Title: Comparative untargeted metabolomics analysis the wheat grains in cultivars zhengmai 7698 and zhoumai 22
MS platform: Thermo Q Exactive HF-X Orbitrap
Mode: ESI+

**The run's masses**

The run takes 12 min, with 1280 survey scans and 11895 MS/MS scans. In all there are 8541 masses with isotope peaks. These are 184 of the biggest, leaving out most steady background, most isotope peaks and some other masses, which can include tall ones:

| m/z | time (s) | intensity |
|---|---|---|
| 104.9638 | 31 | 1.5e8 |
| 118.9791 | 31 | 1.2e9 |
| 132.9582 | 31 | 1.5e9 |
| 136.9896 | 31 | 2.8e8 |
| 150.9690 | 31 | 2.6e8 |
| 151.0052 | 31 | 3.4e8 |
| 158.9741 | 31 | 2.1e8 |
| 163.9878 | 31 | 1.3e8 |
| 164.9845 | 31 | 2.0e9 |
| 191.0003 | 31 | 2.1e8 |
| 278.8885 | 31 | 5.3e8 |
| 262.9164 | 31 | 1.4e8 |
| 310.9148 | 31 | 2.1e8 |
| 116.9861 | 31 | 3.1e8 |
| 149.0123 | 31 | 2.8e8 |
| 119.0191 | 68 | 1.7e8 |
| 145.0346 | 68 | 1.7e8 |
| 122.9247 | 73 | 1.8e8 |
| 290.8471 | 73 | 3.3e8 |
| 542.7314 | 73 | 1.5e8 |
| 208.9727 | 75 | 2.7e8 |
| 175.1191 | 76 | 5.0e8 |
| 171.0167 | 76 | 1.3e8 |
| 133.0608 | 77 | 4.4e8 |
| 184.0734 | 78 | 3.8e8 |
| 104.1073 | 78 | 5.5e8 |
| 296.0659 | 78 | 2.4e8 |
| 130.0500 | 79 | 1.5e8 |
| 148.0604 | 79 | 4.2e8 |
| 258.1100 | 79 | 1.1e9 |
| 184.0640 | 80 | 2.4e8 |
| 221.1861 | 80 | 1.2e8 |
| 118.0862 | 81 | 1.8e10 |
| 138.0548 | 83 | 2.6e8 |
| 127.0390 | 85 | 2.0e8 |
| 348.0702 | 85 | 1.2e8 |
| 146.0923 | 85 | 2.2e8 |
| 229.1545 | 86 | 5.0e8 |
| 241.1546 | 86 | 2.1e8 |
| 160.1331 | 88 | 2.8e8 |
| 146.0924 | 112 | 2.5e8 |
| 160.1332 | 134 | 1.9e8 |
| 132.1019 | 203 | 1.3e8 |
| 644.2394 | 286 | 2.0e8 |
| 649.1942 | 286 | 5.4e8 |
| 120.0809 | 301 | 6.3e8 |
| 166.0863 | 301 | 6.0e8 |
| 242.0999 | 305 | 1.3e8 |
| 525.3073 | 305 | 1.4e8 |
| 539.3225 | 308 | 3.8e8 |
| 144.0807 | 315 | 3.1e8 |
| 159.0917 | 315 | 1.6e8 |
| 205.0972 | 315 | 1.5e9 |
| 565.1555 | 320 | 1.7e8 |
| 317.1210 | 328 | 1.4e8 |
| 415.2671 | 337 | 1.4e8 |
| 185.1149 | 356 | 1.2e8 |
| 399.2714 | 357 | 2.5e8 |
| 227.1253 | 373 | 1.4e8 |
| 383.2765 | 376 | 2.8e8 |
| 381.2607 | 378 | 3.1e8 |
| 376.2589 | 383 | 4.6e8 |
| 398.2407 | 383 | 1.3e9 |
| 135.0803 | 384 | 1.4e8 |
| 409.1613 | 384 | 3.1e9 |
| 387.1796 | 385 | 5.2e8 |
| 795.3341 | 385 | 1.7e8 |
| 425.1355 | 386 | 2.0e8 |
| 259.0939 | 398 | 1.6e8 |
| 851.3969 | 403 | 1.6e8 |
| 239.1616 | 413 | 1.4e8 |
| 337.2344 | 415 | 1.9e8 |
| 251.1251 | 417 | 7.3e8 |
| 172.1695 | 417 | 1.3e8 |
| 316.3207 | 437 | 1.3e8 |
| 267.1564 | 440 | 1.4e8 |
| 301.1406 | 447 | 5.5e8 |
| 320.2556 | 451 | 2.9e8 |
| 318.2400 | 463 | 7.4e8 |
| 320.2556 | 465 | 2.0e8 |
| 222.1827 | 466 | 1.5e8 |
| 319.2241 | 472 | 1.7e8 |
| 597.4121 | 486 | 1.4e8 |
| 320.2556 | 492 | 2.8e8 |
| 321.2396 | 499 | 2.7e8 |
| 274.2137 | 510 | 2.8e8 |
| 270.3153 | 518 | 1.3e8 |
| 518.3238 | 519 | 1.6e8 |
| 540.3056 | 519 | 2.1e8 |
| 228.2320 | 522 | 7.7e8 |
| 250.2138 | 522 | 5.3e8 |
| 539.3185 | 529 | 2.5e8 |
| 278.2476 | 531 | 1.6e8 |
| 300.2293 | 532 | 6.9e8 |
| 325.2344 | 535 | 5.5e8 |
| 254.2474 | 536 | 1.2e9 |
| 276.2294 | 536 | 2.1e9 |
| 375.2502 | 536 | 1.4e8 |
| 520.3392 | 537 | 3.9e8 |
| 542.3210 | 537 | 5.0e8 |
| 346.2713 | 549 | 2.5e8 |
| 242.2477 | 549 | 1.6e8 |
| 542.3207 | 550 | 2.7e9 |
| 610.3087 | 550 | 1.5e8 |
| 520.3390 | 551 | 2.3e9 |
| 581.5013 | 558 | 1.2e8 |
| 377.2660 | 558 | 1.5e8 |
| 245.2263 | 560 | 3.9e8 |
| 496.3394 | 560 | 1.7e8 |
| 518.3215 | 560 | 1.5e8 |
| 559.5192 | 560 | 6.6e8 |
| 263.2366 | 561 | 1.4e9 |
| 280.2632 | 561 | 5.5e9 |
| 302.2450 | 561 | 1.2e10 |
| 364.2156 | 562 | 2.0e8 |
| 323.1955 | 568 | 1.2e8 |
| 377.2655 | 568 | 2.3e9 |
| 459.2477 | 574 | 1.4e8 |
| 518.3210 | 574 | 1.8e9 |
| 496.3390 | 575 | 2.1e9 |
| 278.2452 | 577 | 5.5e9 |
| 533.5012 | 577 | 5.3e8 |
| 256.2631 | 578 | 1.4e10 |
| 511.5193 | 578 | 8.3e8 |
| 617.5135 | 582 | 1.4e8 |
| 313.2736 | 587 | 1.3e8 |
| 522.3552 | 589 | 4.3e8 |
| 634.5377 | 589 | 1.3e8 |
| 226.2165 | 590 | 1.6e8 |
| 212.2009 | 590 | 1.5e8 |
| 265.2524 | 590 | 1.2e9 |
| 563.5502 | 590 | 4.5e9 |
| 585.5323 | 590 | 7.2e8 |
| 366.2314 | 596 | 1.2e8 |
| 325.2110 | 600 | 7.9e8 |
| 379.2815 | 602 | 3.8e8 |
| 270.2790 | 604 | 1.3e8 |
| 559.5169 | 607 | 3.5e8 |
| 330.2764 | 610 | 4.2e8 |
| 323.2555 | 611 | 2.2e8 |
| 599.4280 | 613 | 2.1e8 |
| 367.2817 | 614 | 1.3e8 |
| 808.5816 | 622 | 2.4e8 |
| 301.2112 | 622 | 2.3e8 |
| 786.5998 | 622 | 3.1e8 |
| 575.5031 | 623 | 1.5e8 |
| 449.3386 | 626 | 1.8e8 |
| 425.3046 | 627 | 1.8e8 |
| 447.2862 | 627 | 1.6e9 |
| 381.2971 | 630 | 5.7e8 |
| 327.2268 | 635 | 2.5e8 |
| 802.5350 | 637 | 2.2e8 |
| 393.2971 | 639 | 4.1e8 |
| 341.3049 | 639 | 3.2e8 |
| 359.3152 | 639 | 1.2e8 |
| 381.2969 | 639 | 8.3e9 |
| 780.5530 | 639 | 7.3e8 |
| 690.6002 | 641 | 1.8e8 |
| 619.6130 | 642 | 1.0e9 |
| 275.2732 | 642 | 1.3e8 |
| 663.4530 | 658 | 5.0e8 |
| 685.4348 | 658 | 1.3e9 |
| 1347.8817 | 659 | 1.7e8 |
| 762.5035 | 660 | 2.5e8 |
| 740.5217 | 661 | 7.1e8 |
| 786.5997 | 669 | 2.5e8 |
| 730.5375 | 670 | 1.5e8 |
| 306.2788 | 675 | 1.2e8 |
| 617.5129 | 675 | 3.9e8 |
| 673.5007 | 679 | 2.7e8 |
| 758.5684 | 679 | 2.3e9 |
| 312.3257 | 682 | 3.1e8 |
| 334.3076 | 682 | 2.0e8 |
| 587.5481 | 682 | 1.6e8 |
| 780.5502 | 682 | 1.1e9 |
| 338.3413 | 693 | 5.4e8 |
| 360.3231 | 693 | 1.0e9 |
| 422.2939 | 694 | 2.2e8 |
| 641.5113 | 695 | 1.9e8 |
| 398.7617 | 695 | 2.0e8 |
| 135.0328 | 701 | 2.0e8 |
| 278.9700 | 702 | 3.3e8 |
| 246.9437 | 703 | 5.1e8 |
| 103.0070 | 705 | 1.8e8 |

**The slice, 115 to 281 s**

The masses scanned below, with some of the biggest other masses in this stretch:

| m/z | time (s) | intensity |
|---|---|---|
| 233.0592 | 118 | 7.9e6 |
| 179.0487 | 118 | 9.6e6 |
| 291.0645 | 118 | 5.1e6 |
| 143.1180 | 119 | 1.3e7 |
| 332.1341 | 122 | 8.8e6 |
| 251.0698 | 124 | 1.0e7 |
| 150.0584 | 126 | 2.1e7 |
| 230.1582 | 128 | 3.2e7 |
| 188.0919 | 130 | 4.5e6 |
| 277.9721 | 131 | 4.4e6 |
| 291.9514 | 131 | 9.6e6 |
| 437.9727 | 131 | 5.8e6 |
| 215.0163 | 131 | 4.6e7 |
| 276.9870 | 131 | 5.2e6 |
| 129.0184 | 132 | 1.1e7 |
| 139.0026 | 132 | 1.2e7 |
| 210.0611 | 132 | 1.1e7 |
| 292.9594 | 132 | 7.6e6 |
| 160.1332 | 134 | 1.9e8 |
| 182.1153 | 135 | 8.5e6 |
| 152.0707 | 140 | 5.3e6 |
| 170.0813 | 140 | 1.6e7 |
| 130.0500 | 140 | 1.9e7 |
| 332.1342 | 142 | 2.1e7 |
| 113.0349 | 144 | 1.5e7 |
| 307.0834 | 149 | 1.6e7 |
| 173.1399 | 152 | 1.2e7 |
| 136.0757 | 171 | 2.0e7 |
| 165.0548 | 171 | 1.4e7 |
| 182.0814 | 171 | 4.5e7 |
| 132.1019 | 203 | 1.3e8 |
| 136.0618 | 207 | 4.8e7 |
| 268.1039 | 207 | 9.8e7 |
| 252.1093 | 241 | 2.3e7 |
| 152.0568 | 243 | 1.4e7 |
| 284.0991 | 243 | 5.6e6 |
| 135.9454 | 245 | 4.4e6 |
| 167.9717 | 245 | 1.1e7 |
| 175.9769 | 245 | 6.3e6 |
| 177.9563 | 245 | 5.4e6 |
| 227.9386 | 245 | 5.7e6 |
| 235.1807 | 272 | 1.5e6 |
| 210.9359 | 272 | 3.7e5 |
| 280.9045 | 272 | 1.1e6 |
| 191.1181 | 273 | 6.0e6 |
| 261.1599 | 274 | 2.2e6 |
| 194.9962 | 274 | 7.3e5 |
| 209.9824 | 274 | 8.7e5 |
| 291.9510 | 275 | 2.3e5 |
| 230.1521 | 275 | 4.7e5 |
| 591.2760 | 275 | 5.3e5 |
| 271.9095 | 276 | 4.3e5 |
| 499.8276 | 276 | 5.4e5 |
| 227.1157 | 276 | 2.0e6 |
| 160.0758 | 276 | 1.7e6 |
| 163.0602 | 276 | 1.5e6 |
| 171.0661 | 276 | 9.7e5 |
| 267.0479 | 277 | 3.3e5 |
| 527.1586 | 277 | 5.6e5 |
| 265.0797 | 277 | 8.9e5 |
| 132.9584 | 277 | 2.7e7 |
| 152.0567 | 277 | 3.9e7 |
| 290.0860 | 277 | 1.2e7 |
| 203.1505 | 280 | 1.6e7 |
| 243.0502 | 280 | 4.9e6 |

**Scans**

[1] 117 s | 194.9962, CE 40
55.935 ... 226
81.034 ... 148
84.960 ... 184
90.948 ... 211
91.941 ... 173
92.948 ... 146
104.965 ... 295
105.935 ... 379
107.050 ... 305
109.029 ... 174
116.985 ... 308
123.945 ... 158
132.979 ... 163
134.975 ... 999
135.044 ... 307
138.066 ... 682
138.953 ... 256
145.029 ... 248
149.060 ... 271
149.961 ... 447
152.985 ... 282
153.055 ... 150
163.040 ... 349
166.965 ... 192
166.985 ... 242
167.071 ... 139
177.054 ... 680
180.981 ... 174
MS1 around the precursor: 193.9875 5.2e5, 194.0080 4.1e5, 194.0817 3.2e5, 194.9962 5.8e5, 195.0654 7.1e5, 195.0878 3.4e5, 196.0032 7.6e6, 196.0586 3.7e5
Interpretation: Precursor loses C2H4O2 to 134.975. The spectrum may be mixed.

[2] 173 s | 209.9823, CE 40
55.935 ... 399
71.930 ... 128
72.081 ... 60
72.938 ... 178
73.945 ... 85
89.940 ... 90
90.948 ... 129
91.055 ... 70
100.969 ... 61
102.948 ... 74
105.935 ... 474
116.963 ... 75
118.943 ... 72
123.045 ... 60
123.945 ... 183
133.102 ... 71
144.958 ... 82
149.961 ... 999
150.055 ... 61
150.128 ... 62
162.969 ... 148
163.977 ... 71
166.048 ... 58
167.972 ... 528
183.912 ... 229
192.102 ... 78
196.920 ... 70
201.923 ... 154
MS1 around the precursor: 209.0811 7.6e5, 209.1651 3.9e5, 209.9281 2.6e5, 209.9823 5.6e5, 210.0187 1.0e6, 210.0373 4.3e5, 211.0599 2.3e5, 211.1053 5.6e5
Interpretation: Reads as inorganic or metal-containing ion. Estimated probability 0.80. The spectrum may be mixed.

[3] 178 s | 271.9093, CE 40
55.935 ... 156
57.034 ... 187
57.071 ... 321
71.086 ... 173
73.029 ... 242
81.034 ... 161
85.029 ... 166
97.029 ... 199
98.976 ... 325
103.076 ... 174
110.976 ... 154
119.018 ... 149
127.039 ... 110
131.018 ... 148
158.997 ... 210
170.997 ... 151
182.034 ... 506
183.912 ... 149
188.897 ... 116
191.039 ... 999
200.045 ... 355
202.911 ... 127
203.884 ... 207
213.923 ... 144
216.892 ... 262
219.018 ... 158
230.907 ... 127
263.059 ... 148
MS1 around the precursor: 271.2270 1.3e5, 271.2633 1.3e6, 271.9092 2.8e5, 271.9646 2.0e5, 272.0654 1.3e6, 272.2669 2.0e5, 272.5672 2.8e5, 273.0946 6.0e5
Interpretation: Reads as inorganic or metal-containing ion. This scan alone may not settle the call. Estimated probability 0.78. The spectrum may be mixed.

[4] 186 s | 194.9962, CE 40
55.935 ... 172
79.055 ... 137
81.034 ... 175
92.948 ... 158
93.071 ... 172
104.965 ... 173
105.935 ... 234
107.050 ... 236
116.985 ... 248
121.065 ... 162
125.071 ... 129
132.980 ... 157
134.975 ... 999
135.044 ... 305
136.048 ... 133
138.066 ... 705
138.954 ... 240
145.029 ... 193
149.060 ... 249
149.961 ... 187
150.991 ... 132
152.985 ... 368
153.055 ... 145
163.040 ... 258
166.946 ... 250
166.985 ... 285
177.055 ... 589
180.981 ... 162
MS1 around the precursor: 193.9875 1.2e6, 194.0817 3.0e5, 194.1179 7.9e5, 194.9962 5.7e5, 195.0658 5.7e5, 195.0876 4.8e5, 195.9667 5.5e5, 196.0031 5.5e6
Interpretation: Precursor loses C2H2O to 152.985, C2H4O2 to 134.975. The spectrum may be mixed.

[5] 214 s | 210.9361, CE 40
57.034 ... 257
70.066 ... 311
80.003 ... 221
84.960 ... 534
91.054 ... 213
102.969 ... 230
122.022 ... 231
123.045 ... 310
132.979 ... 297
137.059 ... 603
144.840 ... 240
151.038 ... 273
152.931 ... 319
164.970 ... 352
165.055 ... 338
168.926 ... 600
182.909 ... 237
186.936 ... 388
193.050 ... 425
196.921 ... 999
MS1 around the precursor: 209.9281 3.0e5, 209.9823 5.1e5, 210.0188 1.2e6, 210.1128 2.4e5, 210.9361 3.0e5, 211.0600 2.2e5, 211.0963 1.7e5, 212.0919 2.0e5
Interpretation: Precursor loses C2H2O to 168.926. The spectrum may be mixed.

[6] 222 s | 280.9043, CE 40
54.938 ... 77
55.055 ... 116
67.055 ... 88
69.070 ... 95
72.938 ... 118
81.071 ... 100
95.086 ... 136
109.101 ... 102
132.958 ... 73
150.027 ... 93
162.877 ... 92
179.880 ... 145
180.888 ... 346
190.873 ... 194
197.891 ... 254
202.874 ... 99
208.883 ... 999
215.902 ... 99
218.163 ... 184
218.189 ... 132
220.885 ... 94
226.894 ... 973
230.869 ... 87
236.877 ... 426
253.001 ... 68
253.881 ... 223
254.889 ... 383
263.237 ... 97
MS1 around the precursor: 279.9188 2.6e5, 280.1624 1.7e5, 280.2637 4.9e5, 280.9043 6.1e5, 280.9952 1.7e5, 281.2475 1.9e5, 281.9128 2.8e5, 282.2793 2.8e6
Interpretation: Reads as inorganic or metal-containing ion. Estimated probability 0.80. The spectrum may be mixed.

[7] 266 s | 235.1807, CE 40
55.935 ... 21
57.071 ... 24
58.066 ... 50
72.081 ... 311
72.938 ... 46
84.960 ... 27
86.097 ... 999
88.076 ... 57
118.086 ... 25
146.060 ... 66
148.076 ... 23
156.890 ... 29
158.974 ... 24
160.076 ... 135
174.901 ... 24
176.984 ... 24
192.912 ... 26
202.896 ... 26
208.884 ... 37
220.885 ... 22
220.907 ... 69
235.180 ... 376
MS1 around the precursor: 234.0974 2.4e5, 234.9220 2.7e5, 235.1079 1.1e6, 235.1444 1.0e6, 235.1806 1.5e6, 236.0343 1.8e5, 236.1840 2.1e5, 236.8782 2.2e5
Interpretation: Ion C14H23N2O+, likely [M+H]+ of C14H22N2O; structure open. Estimated probability 0.89. The spectrum may be mixed.
Fragment ions:
  235.180 = precursor
  88.076 = C4H10NO+
  86.097 = C5H12N+
  72.081 = C4H10N+
  58.066 = C3H8N+

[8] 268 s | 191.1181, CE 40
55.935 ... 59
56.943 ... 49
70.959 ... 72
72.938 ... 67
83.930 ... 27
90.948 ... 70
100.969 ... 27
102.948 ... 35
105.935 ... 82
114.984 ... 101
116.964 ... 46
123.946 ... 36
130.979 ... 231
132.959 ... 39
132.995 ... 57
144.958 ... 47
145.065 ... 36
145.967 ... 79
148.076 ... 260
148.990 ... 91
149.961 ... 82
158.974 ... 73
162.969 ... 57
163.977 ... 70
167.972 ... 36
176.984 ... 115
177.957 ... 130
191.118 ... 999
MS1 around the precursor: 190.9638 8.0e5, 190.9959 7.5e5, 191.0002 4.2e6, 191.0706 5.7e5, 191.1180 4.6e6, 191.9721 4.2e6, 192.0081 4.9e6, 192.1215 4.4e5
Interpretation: Reads as inorganic or metal-containing ion. Estimated probability 0.80. The spectrum may be mixed.

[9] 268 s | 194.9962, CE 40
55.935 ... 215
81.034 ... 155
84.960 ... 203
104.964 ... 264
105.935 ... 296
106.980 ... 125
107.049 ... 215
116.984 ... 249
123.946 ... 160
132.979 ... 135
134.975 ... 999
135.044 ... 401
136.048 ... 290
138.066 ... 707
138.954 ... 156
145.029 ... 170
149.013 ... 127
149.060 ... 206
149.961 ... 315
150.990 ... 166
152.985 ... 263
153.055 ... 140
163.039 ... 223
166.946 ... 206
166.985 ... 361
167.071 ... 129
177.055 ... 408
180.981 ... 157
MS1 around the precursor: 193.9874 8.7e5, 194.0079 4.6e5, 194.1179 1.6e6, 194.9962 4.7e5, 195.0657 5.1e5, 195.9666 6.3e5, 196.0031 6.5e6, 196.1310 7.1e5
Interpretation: Precursor loses C2H4O2 to 134.975. The spectrum may be mixed.

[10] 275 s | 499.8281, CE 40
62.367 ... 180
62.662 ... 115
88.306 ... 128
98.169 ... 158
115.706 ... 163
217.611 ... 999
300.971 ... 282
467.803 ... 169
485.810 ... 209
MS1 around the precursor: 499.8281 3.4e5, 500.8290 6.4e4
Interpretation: Reads as inorganic or metal-containing ion. This scan alone may not settle the call. Estimated probability 0.78.

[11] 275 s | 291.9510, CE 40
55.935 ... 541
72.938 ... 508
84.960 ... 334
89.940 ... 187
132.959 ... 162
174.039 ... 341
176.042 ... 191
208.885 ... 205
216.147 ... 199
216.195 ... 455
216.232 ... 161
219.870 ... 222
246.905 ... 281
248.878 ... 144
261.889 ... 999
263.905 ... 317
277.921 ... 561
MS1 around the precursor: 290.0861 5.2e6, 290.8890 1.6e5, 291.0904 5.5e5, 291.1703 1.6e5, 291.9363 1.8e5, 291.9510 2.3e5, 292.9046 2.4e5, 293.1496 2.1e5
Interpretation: Reads as inorganic or metal-containing ion. Estimated probability 0.65. The spectrum may be mixed.

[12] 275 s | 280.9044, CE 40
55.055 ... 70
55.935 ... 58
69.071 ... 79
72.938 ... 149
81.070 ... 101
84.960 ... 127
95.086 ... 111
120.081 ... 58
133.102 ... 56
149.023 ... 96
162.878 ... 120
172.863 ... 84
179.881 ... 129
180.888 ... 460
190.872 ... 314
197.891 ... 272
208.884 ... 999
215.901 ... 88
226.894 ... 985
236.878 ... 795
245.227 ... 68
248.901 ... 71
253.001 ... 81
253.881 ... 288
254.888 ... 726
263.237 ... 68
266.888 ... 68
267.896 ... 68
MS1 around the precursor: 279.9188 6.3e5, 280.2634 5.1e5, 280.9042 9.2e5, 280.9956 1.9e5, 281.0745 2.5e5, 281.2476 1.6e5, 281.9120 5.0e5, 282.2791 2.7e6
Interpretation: Reads as inorganic or metal-containing ion. Estimated probability 0.80. The spectrum may be mixed.

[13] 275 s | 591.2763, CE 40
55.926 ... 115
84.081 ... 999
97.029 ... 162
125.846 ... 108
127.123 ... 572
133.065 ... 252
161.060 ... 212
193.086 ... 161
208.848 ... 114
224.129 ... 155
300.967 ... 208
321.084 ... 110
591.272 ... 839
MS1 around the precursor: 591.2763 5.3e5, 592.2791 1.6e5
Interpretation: Fragments with one fitting formula: 127.123 C7H15N2+, 97.029 C5H5O2+, 84.081 C5H10N+. Commonly read as 84.081 (lysine or pipecolate immonium), though other structures fit.

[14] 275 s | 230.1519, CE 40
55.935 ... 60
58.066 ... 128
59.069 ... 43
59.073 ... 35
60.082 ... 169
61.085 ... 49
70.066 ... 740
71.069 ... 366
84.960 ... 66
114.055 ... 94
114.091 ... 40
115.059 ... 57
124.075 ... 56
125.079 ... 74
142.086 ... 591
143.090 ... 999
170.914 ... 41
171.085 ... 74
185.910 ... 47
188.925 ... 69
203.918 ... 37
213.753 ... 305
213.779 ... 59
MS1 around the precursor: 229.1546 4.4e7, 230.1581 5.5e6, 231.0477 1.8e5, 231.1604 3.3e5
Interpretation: Fragments with one fitting formula: 114.055 C5H8NO2+, 70.066 C4H8N+, 60.082 C3H10N+, 58.066 C3H8N+. Commonly read as 70.066 (proline immonium), though other structures fit. The spectrum may be mixed.

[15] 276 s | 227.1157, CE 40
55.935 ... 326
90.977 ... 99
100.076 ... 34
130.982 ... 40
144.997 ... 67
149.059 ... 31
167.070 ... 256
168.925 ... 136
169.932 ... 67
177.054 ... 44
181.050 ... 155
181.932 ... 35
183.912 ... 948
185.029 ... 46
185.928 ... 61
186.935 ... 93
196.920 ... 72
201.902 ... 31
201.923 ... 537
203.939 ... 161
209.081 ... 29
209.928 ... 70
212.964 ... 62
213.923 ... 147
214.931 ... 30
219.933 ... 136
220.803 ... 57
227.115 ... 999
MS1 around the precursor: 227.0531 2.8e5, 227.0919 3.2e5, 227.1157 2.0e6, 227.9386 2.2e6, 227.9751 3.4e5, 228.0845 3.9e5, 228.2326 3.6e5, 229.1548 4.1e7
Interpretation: The ion is C12H16N2NaO+. Another ion of the same compound would help confirm this. Some main peaks are unassigned, so the spectrum may be mixed.

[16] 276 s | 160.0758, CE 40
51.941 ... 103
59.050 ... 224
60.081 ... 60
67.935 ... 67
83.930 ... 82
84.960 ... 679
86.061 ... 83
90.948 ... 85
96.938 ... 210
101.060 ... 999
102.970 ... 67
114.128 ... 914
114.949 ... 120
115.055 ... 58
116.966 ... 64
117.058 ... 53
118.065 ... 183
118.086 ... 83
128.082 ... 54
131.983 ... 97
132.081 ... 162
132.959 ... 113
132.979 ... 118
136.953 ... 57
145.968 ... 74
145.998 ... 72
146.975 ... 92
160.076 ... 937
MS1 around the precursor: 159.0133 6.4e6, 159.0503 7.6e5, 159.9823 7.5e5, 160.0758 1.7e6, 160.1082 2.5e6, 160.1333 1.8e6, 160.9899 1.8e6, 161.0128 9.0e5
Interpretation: Best ion formula, uncertain: C10H10NO+. May be an in-source fragment. Some main peaks are unassigned, so the spectrum may be mixed. The spectrum may be mixed.

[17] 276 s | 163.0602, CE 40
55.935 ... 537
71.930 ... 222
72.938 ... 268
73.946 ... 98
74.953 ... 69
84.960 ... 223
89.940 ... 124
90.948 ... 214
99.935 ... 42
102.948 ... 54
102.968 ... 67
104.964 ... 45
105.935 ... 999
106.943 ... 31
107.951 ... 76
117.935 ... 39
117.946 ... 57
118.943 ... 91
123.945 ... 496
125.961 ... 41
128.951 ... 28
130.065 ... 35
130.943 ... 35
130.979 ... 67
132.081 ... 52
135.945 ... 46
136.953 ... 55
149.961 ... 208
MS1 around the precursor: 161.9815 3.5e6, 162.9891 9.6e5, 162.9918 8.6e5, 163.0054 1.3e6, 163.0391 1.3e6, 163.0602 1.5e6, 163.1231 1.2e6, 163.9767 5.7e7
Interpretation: Reads as inorganic or metal-containing ion. May be an in-source fragment. Estimated probability 0.80. The spectrum may be mixed.

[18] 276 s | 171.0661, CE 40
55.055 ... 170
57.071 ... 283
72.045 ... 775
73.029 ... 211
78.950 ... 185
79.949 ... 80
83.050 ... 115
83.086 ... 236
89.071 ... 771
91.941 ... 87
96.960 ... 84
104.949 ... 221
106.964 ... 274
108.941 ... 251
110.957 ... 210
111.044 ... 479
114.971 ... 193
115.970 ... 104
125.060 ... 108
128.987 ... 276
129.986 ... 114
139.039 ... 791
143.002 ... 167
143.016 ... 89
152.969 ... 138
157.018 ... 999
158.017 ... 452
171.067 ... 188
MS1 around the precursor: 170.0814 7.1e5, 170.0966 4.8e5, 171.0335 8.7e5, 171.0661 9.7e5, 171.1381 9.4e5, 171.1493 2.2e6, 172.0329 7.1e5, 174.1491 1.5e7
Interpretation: The ion is C8H11O4+. This scan alone may not settle the call. Some main peaks are unassigned, so the spectrum may be mixed. The spectrum may be mixed.

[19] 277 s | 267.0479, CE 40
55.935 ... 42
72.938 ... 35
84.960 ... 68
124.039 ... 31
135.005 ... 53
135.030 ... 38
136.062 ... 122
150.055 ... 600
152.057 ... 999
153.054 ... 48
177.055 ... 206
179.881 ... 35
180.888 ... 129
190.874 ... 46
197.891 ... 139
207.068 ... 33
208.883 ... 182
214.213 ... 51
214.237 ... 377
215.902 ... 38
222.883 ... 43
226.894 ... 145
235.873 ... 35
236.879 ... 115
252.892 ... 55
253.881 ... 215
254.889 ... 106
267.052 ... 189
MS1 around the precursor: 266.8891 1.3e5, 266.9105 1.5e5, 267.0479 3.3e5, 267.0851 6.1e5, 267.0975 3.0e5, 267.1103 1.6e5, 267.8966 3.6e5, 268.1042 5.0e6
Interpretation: Best ion formula, uncertain: C10H12NaO7+. Another ion of the same compound would help confirm this. Some main peaks are unassigned, so the spectrum may be mixed. The spectrum may be mixed.

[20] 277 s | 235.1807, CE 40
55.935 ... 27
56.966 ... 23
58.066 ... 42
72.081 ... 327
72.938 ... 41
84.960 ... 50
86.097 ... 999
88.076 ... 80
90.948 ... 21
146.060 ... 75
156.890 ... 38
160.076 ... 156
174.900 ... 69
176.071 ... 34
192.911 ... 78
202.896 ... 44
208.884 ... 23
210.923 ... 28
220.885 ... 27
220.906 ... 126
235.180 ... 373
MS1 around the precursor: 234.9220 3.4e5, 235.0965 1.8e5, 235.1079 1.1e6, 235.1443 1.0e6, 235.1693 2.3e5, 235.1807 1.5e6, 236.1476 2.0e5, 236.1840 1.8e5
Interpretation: Ion C14H23N2O+, likely [M+H]+ of C14H22N2O; structure open. Estimated probability 0.89. The spectrum may be mixed.
Fragment ions:
  235.180 = precursor
  88.076 = C4H10NO+
  86.097 = C5H12N+
  72.081 = C4H10N+
  58.066 = C3H8N+

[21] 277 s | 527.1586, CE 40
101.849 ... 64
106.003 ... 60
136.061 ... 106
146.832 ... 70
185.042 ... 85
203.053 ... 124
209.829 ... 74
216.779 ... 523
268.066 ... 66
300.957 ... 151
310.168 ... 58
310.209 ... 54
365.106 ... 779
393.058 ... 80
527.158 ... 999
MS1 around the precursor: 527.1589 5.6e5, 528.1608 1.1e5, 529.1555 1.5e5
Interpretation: Ion C18H32NaO16+, likely [M+Na]+ of C18H32O16; structure open. Estimated probability 0.77.
Ranked candidates for C18H32O16 [M+Na]+:
  Melezitose, OCC1OC(OC2C(O)C(CO)OC2(CO)OC2OC(CO)C(O)C(O)C2O)C(O)C(O)C1O: 0.19
  something else: 0.81
Fragment ions:
  527.158 = precursor
  365.106 = C12H22NaO11+
  203.053 = C6H12NaO6+
  185.042 = C6H10NaO5+

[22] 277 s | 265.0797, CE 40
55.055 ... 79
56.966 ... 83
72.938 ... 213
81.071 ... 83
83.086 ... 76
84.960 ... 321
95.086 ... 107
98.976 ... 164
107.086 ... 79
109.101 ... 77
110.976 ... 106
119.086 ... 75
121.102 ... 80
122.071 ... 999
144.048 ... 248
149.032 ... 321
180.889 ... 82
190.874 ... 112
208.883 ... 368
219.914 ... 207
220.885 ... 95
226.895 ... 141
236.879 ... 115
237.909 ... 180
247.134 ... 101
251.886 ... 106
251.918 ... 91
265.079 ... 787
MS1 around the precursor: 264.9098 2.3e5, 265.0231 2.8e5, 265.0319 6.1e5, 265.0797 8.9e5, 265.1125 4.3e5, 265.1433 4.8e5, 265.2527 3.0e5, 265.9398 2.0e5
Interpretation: The ion is C10H14N2NaO5+. This scan alone may not settle the call. The spectrum may be mixed.

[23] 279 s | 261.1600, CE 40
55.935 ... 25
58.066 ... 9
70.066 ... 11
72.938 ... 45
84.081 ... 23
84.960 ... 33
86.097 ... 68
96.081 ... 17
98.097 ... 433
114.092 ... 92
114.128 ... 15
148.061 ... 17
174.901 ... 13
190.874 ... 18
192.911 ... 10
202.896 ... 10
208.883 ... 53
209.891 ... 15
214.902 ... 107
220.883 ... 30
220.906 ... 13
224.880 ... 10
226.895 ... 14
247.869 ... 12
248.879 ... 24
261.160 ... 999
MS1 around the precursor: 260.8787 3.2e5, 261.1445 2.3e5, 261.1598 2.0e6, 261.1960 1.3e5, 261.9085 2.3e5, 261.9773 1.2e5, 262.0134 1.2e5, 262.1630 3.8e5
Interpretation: Best ion formula, uncertain: C15H21N2O2+. This scan alone may not settle the call. Estimated probability 0.81.
Fragment ions:
  261.160 = precursor
  114.092 = C6H12NO+
  98.097 = C6H12N+
  86.097 = C5H12N+
  84.081 = C5H10N+

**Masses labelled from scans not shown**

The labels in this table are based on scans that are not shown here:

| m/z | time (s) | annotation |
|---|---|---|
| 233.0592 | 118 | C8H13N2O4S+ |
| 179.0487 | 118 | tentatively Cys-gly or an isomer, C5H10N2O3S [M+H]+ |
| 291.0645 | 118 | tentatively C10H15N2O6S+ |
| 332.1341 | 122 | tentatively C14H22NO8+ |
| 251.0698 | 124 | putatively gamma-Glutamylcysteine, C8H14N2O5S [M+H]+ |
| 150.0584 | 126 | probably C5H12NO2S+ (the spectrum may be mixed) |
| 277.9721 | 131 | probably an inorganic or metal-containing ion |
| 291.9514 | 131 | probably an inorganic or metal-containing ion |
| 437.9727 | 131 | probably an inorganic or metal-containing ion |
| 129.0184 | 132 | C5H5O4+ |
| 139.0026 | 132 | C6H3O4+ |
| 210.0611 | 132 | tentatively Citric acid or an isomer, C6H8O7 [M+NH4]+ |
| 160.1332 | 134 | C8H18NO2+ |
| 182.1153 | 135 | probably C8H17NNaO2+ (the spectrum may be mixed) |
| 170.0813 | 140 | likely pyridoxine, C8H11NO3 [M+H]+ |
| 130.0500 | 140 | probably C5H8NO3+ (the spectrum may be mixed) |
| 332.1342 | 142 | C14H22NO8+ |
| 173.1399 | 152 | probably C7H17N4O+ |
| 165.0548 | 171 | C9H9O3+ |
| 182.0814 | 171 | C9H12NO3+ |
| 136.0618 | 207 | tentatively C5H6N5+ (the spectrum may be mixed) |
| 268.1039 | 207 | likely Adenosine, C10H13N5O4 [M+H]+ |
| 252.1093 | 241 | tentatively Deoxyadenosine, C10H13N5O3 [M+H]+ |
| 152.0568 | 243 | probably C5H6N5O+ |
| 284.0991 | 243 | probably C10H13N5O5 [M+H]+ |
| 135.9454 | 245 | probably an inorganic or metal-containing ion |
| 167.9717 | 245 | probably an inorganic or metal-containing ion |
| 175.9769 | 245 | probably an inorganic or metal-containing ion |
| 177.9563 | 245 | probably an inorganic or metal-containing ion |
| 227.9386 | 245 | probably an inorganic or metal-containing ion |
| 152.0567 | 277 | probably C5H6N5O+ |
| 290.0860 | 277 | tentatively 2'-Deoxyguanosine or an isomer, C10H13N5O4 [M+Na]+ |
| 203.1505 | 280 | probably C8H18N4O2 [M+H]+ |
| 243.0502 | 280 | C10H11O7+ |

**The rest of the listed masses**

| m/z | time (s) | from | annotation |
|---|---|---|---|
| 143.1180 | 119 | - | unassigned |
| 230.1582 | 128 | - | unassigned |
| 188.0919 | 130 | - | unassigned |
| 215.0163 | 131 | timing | probably [M+Na]+ of the molecule that gives 210.0611 (tentatively Citric acid or an isomer) |
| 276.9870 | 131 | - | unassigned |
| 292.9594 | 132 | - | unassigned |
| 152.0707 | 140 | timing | probably [M+H-H2O]+ of the molecule that gives 170.0813 (likely pyridoxine) |
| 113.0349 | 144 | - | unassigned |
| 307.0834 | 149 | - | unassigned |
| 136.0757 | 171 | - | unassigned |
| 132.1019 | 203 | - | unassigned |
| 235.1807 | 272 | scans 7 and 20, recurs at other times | probably C14H22N2O [M+H]+ (the spectrum may be mixed) (perhaps background, or a peak's tail) |
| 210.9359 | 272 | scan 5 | unassigned |
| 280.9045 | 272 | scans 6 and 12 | probably an inorganic or metal-containing ion |
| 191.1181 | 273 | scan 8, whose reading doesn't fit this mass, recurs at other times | unassigned (perhaps background, or a peak's tail) |
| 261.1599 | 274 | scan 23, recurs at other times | tentatively C15H21N2O2+ (perhaps background, or a peak's tail) |
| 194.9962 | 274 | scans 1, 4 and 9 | unassigned |
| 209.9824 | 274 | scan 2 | probably an inorganic or metal-containing ion |
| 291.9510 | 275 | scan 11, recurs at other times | probably an inorganic or metal-containing ion (perhaps background, or a peak's tail) |
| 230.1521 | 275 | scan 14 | unassigned |
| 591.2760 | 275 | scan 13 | unassigned |
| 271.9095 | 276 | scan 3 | probably an inorganic or metal-containing ion |
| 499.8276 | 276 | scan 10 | probably an inorganic or metal-containing ion |
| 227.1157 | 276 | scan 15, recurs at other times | probably C12H16N2NaO+ (the spectrum may be mixed) (perhaps background, or a peak's tail) |
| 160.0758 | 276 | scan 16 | tentatively C10H10NO+ (the spectrum may be mixed) |
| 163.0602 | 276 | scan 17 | probably an inorganic or metal-containing ion |
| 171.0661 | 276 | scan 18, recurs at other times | probably C8H11O4+ (the spectrum may be mixed) (perhaps background, or a peak's tail) |
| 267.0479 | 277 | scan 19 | tentatively C10H12NaO7+ (the spectrum may be mixed) |
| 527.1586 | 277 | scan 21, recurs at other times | probably C18H32O16 [M+Na]+ (perhaps background, or a peak's tail) |
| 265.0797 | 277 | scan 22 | probably C10H14N2NaO5+ (the spectrum may be mixed) |
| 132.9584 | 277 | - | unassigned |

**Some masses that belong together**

- At 132 s, 2 masses probably come from one molecule, tentatively Citric acid or an isomer (C6H8O7): 210.0611 [M+NH4]+ and 215.0163 [M+Na]+.
- At 140 s, 2 masses probably come from one molecule, likely pyridoxine (C8H11NO3): 170.0813 [M+H]+ and 152.0707 [M+H-H2O]+.